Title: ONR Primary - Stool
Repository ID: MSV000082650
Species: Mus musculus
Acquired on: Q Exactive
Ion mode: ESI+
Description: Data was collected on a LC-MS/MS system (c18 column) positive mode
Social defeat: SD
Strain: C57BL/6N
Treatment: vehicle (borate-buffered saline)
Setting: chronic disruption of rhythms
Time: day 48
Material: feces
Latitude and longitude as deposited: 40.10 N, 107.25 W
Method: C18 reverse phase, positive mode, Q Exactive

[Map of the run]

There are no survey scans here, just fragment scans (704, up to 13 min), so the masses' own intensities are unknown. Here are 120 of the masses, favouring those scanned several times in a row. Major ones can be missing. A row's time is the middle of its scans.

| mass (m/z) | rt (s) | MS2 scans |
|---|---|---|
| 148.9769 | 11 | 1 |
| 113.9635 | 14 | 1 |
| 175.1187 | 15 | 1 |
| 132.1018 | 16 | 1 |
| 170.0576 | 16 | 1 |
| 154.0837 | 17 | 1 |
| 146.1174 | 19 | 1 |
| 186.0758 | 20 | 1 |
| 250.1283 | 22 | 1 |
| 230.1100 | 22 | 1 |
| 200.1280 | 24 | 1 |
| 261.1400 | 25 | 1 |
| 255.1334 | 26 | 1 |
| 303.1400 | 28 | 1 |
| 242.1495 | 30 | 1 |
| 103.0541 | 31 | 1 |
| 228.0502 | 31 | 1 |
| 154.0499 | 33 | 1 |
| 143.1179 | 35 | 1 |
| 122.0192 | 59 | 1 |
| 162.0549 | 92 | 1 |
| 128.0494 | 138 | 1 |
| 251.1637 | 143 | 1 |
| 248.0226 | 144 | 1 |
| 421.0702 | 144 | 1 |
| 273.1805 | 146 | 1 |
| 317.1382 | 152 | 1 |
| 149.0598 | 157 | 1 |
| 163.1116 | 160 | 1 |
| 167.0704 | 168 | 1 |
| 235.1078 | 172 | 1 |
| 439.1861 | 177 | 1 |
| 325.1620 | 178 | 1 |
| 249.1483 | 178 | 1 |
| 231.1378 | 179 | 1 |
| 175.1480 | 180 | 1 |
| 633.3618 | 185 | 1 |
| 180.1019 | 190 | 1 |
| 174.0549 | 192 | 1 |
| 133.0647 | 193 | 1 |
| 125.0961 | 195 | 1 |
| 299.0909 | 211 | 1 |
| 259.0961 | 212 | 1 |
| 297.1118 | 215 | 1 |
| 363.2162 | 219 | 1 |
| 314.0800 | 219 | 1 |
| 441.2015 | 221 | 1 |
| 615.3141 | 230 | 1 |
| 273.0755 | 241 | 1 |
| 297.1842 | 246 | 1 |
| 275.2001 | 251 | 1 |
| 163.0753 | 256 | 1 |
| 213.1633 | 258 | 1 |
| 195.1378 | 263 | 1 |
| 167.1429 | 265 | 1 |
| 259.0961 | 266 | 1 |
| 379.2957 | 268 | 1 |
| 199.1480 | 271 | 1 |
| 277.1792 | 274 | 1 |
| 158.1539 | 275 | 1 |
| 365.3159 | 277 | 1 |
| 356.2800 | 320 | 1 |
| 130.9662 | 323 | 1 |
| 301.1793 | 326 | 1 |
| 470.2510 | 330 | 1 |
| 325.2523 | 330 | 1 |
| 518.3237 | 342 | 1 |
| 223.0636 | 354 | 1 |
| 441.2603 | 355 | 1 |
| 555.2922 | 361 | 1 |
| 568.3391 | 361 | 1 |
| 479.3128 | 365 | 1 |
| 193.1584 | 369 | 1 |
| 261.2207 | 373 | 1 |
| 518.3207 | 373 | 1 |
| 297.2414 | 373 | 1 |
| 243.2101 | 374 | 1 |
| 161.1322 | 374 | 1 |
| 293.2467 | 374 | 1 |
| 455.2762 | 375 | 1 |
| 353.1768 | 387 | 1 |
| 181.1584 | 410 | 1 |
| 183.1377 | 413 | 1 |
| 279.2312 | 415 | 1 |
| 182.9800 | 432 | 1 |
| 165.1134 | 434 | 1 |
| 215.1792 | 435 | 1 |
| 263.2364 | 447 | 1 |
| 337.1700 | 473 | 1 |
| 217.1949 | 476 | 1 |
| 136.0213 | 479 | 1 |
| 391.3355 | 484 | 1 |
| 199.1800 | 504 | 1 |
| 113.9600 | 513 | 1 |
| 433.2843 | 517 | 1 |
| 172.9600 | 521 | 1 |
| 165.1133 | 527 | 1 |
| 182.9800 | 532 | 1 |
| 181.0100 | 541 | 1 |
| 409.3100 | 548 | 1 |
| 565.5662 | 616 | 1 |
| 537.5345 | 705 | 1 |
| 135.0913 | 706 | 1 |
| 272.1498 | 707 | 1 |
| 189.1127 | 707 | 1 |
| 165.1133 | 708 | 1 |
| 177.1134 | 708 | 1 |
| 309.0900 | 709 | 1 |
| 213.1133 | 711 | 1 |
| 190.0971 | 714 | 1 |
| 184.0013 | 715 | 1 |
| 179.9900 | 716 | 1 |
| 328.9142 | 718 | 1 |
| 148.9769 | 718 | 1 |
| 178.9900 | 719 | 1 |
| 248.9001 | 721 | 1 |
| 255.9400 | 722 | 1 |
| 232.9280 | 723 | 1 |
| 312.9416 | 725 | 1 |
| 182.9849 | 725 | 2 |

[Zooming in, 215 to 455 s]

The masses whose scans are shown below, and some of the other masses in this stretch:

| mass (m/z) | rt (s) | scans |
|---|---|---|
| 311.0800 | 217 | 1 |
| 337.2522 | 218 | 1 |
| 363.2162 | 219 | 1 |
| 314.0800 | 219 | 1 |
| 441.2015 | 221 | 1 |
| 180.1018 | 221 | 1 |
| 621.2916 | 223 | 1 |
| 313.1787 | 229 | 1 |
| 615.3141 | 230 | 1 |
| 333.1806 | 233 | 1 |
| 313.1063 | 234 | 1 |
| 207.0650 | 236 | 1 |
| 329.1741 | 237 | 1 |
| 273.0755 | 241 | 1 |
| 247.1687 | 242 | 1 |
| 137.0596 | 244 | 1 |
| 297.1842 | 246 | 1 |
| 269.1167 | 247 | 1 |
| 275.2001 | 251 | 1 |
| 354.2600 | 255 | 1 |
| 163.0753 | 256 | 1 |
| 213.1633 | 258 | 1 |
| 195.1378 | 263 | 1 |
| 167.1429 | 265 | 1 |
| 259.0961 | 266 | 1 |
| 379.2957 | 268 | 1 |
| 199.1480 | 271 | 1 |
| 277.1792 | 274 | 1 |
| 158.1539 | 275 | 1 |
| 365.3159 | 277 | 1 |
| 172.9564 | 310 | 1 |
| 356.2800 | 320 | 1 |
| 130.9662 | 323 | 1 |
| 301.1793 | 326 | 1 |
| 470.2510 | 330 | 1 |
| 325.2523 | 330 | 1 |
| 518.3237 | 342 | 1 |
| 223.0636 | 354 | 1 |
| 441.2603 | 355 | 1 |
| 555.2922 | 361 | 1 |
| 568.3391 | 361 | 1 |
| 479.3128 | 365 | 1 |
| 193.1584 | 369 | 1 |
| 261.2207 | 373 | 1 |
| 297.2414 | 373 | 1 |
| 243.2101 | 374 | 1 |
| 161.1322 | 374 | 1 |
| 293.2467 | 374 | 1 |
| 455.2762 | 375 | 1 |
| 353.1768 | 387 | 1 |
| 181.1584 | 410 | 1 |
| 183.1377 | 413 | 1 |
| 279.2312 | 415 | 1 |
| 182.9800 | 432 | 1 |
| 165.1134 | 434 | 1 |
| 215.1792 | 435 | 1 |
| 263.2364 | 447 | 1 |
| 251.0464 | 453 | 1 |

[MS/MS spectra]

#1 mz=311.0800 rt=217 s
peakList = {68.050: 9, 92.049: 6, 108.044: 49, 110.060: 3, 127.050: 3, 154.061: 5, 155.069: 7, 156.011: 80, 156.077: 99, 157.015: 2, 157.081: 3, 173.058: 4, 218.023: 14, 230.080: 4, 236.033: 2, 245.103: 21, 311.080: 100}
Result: Level 2: Sulfadimethoxine | C12H14N4O4S | [M+H]+ | c1(OC)nc(NS(=O)(=O)c2ccc(N)cc2)cc(OC)n1 Alternative with the same formula: Sulfadoxine (COc1ncnc(NS(=O)(=O)c2ccc(N)cc2)c1OC).
Peak assignments: 311.080: C12H15N4O4S+ precursor; 245.103: C12H13N4O2+ (loss of H2O2S); 218.023: C6H8N3O4S+ (loss of C6H7N); 156.077: C6H10N3O2+ (loss of C6H5NO2S); 156.011: C6H6NO2S+ (loss of C6H9N3O2); 154.061: C6H8N3O2+ (loss of C6H7NO2S); 127.050: C5H7N2O2+ (loss of C7H8N2O2S); 110.060: C6H8NO+; 108.044: C6H6NO+; 92.049: C6H6N+

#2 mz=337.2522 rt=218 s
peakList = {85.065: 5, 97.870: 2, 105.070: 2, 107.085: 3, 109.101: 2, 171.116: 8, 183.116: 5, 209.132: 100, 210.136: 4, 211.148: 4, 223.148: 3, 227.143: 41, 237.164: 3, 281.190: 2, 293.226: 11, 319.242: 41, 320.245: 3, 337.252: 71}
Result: Best ion formula, uncertain: C24H33O+.
Peak assignments: 337.252: C24H33O+ precursor; 319.242: C24H31+ (loss of H2O); 293.226: C22H29+ (loss of C2H4O); 227.143: C16H19O+ (loss of C8H14); 209.132: C16H17+ (loss of C8H16O); 183.116: C14H15+ (loss of C10H18O); 171.116: C13H15+ (loss of C11H18O); 85.065: C5H9O+

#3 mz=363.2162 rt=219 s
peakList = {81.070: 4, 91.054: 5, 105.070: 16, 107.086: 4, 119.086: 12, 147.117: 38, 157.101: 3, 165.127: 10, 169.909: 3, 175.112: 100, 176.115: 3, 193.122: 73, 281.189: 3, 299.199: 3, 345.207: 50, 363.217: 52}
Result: The ion is C21H31O5+.
Peak assignments: 363.217: C21H31O5+ precursor; 345.207: C21H29O4+ (loss of H2O); 193.122: C12H17O2+ (loss of C9H14O3); 175.112: C12H15O+ (loss of C9H16O4); 165.127: C11H17O+ (loss of C10H14O4); 147.117: C11H15+; 119.086: C9H11+; 105.070: C8H9+; 91.054: C7H7+; 81.070: C6H9+
Candidates for C21H30O5 [M+H]+, with the chance of each: Poststerone, CC(=O)C1CCC2(O)C3=CC(=O)C4CC(O)C(O)CC4(C)C3CCC12C: 12%; Chaetopenoid D, CCC(C=CC=CC(=O)OC1C=CC2=CC(O)C(O)CC2(C)C1C)CO: 11%; none of these: 77%

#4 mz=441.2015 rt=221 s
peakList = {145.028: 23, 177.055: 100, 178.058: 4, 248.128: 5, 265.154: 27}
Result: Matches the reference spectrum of Diferuloyl putrescine. Formula C24H28N2O6, ion [M+H]+, structure COc1cc(C=CC(=O)NCCCCNC(=O)C=Cc2ccc(O)c(OC)c2)ccc1O.
Peak assignments: 265.154: C14H21N2O3+ (*NCCCCNC(=O)C=Cc1ccc(O)c(OC)c1); 248.128: C14H18NO3+ (*CCCCNC(=O)C=Cc1ccc(O)c(OC)c1); 177.055: C10H9O3+ feruloyl acylium; 145.028: C9H5O2+

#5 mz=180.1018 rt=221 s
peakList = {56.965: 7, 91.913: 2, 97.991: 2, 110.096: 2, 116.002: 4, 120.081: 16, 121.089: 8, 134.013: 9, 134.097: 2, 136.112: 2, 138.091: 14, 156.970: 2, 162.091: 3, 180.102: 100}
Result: The ion is C10H14NO2+.
Peak assignments: 180.102: C10H14NO2+ precursor; 162.091: C10H12NO+ (loss of H2O); 138.091: C8H12NO+ (loss of C2H2O); 136.112: C9H14N+ (loss of CO2); 134.097: C9H12N+ (loss of CH2O2); 121.089: C8H11N+•; 120.081: C8H10N+ (loss of C2H4O2); 110.096: C7H12N+ (loss of C3H2O2)

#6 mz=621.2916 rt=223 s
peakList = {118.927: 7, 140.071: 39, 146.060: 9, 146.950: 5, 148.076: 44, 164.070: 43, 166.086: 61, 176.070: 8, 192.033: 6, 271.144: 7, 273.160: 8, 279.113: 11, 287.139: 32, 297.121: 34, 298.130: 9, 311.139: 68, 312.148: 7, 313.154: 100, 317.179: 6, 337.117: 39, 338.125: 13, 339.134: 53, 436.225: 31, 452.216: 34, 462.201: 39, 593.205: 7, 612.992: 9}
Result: Likely formula C33H40N4O8 ([M+H]+, ion C33H41N4O8+).
Peak assignments: 462.201: C26H28N3O5+ (loss of C7H13NO3); 452.216: C25H30N3O5+ (loss of C8H11NO3); 339.134: C19H19N2O4+; 338.125: C19H18N2O4+•; 337.117: C19H17N2O4+; 313.154: C18H21N2O3+; 311.139: C18H19N2O3+; 297.121: C14H19NO6+•; 287.139: C16H19N2O3+; 279.113: C17H15N2O2+; 273.160: C16H21N2O2+; 271.144: C16H19N2O2+; 176.070: C10H10NO2+; 166.086: C9H12NO2+; 164.070: C9H10NO2+; 148.076: C9H10NO+; 146.060: C9H8NO+; 140.071: C7H10NO2+

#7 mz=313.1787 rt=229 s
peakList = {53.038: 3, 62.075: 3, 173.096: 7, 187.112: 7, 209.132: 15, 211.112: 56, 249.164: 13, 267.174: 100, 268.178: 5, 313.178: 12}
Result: The ion is C20H25O3+.
Peak assignments: 313.178: C20H25O3+ precursor; 267.174: C19H23O+ (loss of CH2O2); 249.164: C19H21+ (loss of CH2O2 + H2O); 211.112: C15H15O+ (loss of C5H10O2); 209.132: C16H17+ (loss of C4H8O3); 187.112: C13H15O+ (loss of C7H10O2); 173.096: C12H13O+ (loss of C8H12O2)

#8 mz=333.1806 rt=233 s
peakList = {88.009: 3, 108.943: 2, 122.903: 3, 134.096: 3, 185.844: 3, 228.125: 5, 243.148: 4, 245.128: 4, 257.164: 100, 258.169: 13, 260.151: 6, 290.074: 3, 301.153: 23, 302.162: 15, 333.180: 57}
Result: Likely formula C18H24N2O4 ([M+H]+, ion C18H25N2O4+).
Peak assignments: 333.180: C18H25N2O4+ precursor; 302.162: C17H22N2O3+•; 301.153: C17H21N2O3+ (loss of CH4O); 257.164: C16H21N2O+ (loss of C2H4O3); 245.128: C14H17N2O2+ (loss of C4H8O2)

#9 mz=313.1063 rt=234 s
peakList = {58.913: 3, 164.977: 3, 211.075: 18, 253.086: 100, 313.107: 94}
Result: The ion is C18H17O5+.
Peak assignments: 313.107: C18H17O5+ precursor; 253.086: C16H13O3+ (loss of C2H4O2); 211.075: C14H11O2+ (loss of C4H6O3)

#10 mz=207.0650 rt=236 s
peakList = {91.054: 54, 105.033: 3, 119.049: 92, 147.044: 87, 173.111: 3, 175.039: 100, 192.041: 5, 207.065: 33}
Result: Neutral formula C11H12O5 ([M+H-H2O]+); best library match Sinapic acid, SMILES COc1cc(C=CC(=O)O)cc(OC)c1O.
Peak assignments: 207.065: C11H11O4+ precursor; 175.039: C10H7O3+ (loss of CH4O); 147.044: C9H7O2+ coumaroyl acylium; 119.049: C8H7O+ (loss of C3H4O3); 105.033: C7H5O+ (loss of C4H6O3); 91.054: C7H7+ benzyl/tropylium

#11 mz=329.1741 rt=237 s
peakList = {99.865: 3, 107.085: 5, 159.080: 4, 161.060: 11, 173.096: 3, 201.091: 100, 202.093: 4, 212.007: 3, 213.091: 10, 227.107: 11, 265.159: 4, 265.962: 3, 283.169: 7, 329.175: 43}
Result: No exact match. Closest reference: 1,4a-dimethyl-9-oxo-7-propan-2-yl-3,4,10,10a-tetrahydro-2H-phenanthrene-1-carboxylic acid, CC(C)c1ccc2c(c1)C(=O)CC1C(C)(C(=O)O)CCCC21C ([M+H]+ 315.1955), shifted by +13.9793 (+O -H2). Likely C20H24O4, observed as [M+H]+. Reads as CH2 oxidized to a carbonyl. The link is tentative.
Peak assignments: 329.175: C20H25O4+ precursor; 283.169: C19H23O2+ (loss of CH2O2); 265.159: C19H21O+ (loss of CH2O2 + H2O); 227.107: C15H15O2+ (loss of C5H10O2); 213.091: C14H13O2+ (loss of C6H12O2); 201.091: C13H13O2+ (loss of C7H12O2); 173.096: C12H13O+ (loss of C8H12O3); 161.060: C10H9O2+ (loss of C10H16O2); 107.085: C8H11+

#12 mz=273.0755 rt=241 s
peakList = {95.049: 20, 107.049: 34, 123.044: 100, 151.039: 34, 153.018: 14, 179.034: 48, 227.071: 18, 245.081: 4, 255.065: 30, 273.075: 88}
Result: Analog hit: Dihydrodaidzein | O=C1c2ccc(O)cc2OCC1c1ccc(O)cc1 | [M+H]+ | delta +15.9949 | +O. So [M+H]+ of C15H12O5. Likely change: an extra oxygen (hydroxylated or oxidized form). The link is tentative.
Peak assignments: 273.075: C15H13O5+ precursor; 255.065: C15H11O4+ (loss of H2O); 245.081: C14H13O4+ (loss of CO); 227.071: C14H11O3+ (loss of CH2O2); 179.034: C9H7O4+ (loss of C6H6O); 153.018: C7H5O4+ (loss of C8H8O); 151.039: C8H7O3+ (loss of C7H6O2); 123.044: C7H7O2+ (loss of C8H6O3); 107.049: C7H7O+ (loss of C8H6O4); 95.049: C6H7O+ (loss of C9H6O4)

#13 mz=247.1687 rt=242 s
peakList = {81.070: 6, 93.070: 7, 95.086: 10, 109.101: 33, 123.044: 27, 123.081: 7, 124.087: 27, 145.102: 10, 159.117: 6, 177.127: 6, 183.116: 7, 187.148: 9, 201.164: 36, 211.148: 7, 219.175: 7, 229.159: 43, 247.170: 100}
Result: The ion is C16H23O2+.
Peak assignments: 247.170: C16H23O2+ precursor; 229.159: C16H21O+ (loss of H2O); 219.175: C15H23O+ (loss of CO); 211.148: C16H19+ (loss of 2 H2O); 201.164: C15H21+ (loss of CH2O2); 187.148: C14H19+ (loss of C2H4O2); 183.116: C14H15+; 177.127: C12H17O+ (loss of C4H6O); 159.117: C12H15+ (loss of C4H8O2); 145.102: C11H13+ (loss of C5H10O2); 123.081: C8H11O+ (loss of C8H12O); 123.044: C7H7O2+ (loss of C9H16); 109.101: C8H13+ (loss of C8H10O2); 95.086: C7H11+ (loss of C9H12O2); 93.070: C7H9+ (loss of C9H14O2); 81.070: C6H9+ (loss of C10H14O2)

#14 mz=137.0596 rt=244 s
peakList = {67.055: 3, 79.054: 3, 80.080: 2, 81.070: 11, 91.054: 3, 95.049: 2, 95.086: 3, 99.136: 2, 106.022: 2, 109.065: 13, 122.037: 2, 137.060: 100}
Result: The ion is C8H9O2+.
Peak assignments: 137.060: C8H9O2+ precursor; 122.037: C7H6O2+•; 109.065: C7H9O+ (loss of CO); 95.049: C6H7O+ (loss of C2H2O); 91.054: C7H7+ (loss of CH2O2); 81.070: C6H9+ (loss of C2O2); 79.054: C6H7+ (loss of C2H2O2); 67.055: C5H7+ (loss of C3H2O2)

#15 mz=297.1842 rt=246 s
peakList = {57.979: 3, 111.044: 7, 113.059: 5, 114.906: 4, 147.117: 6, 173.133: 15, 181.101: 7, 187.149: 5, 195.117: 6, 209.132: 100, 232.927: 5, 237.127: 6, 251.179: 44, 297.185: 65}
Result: The ion is C20H25O2+.
Peak assignments: 297.185: C20H25O2+ precursor; 251.179: C19H23+ (loss of CH2O2); 237.127: C17H17O+ (loss of C3H8O); 209.132: C16H17+ (loss of C4H8O2); 195.117: C15H15+ (loss of C5H10O2); 181.101: C14H13+ (loss of C6H12O2); 173.133: C13H17+ (loss of C7H8O2); 147.117: C11H15+ (loss of C9H10O2); 113.059: C6H9O2+ (loss of C14H16); 111.044: C6H7O2+ (loss of C14H18)

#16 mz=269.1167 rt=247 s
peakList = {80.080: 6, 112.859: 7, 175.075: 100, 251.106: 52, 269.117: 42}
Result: Likely formula C17H16O3 ([M+H]+, ion C17H17O3+).
Peak assignments: 269.117: C17H17O3+ precursor; 251.106: C17H15O2+ (loss of H2O); 175.075: C11H11O2+ (loss of C6H6O)

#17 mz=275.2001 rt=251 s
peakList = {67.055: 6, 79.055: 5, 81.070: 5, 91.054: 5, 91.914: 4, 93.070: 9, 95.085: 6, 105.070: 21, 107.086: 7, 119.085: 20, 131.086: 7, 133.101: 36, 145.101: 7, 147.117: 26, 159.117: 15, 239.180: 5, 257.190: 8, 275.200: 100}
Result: The ion is C18H27O2+.
Peak assignments: 275.200: C18H27O2+ precursor; 257.190: C18H25O+ (loss of H2O); 239.180: C18H23+ (loss of 2 H2O); 159.117: C12H15+ (loss of C6H12O2); 147.117: C11H15+ (loss of C7H12O2); 145.101: C11H13+ (loss of C7H14O2); 133.101: C10H13+ (loss of C8H14O2); 131.086: C10H11+ (loss of C8H16O2); 119.085: C9H11+ (loss of C9H16O2); 107.086: C8H11+ (loss of C10H16O2); 105.070: C8H9+ (loss of C10H18O2); 95.085: C7H11+ (loss of C11H16O2); 93.070: C7H9+ (loss of C11H18O2); 91.054: C7H7+ (loss of C11H20O2); 81.070: C6H9+ (loss of C12H18O2); 79.055: C6H7+ (loss of C12H20O2); 67.055: C5H7+

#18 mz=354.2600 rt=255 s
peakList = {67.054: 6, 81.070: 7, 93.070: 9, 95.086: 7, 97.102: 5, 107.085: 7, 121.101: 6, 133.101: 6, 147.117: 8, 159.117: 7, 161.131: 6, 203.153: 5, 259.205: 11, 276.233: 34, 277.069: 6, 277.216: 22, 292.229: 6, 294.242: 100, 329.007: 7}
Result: Low-mass fragments fit 147.117 C11H15+, 133.101 C10H13+, 121.101 C9H13+, 107.085 C8H11+, 97.102 C7H13+, 95.086 C7H11+, 93.070 C7H9+, 81.070 C6H9+, 67.054 C5H7+.

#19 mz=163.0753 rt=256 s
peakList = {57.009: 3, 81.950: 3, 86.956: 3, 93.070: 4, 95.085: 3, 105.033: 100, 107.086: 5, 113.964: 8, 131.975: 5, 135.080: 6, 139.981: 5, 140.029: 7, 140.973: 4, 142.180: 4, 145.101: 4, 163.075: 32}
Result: The ion is C10H11O2+.
Peak assignments: 163.075: C10H11O2+ precursor; 135.080: C9H11O+ (loss of CO); 107.086: C8H11+ (loss of C2O2); 105.033: C7H5O+ (loss of C3H6O)
Candidates, with the chance of each: 3-hydroxypropyl benzoate, O=C(OCCCO)c1ccccc1 as [M+H-H2O]+: 5%; Benzoylacetone, CC(=O)CC(=O)c1ccccc1 as [M+H]+: 5%; Allyl benzoate, C=CCOC(=O)c1ccccc1 as [M+H]+: 4%; none of these: 86%

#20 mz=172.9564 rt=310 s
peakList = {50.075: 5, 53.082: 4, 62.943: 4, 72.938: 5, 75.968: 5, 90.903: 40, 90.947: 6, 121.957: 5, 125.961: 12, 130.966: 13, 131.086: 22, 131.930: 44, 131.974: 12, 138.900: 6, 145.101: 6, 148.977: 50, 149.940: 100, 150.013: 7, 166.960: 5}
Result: Likely inorganic or metal-containing ion.

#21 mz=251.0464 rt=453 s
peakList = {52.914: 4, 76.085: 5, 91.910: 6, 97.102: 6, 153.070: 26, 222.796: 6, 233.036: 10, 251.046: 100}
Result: Best ion formula, uncertain: C12H12O4P+.
Peak assignments: 251.046: C12H12O4P+ precursor; 233.036: C12H10O3P+ (loss of H2O); 153.070: C12H9+ (loss of H3PO4)
Candidates for C12H11O4P [M+H]+, with the chance of each: (4-phenylphenyl) dihydrogen phosphate, O=P(O)(O)Oc1ccc(-c2ccccc2)cc1: 28%; [2-(2-hydroxyphenyl)phenyl]phosphonic acid, O=P(O)(O)c1ccccc1-c1ccccc1O: 7%; (3-phenylphenyl) dihydrogen phosphate, O=P(O)(O)Oc1cccc(-c2ccccc2)c1: 3%; none of these: 62%

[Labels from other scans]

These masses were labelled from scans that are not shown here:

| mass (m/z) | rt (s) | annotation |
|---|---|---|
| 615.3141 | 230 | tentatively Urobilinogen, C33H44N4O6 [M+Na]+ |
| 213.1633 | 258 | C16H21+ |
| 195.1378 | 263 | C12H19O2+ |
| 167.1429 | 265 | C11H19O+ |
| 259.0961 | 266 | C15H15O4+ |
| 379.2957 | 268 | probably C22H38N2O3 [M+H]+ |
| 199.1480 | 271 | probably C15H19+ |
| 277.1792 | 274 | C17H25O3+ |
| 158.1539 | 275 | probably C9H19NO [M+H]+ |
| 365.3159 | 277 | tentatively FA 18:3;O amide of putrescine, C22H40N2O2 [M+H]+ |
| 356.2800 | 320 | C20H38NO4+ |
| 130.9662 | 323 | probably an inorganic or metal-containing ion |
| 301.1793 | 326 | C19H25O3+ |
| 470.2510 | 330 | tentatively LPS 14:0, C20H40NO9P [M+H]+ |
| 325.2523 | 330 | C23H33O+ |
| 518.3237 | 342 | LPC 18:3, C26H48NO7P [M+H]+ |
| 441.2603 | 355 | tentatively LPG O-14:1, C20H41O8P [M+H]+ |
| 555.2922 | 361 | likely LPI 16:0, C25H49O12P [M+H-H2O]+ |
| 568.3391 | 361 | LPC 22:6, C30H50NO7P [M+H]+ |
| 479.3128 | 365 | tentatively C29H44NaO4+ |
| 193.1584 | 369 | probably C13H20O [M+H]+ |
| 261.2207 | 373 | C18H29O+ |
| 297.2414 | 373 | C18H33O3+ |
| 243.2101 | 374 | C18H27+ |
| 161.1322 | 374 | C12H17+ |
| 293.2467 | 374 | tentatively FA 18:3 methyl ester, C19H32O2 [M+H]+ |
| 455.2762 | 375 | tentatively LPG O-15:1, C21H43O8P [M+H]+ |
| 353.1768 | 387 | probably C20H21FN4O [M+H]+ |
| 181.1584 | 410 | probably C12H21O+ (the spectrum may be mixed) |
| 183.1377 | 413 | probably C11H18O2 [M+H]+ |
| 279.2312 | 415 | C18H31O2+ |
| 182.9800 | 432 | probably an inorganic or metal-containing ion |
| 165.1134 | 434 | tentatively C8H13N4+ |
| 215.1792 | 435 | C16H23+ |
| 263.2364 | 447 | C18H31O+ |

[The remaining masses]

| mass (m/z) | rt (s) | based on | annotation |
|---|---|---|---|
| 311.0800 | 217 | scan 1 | putatively Sulfadimethoxine or an isomer, C12H14N4O4S [M+H]+, often an added standard |
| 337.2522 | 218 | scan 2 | tentatively C24H33O+ |
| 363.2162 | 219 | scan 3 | C21H31O5+ |
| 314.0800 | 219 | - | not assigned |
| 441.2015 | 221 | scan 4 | putatively Diferuloyl putrescine, C24H28N2O6 [M+H]+ |
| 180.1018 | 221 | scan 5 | C10H14NO2+ |
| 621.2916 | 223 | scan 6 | probably C33H40N4O8 [M+H]+ |
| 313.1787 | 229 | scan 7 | C20H25O3+ |
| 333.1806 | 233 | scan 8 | probably C18H24N2O4 [M+H]+ |
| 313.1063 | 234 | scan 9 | C18H17O5+ |
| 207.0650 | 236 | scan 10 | putatively Sinapic acid, C11H12O5 [M+H-H2O]+ |
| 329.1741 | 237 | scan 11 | probably C20H24O4 [M+H]+ |
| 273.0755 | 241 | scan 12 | probably C15H12O5 [M+H]+ |
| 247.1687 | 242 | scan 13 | C16H23O2+ |
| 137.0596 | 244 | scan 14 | C8H9O2+ |
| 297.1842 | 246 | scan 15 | C20H25O2+ |
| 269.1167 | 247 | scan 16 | probably C17H16O3 [M+H]+ |
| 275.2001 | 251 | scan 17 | C18H27O2+ |
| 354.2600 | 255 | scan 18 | not assigned |
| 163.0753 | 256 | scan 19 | C10H11O2+ |
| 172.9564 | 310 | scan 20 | probably an inorganic or metal-containing ion |
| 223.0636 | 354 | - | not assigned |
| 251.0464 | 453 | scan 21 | tentatively C12H12O4P+ |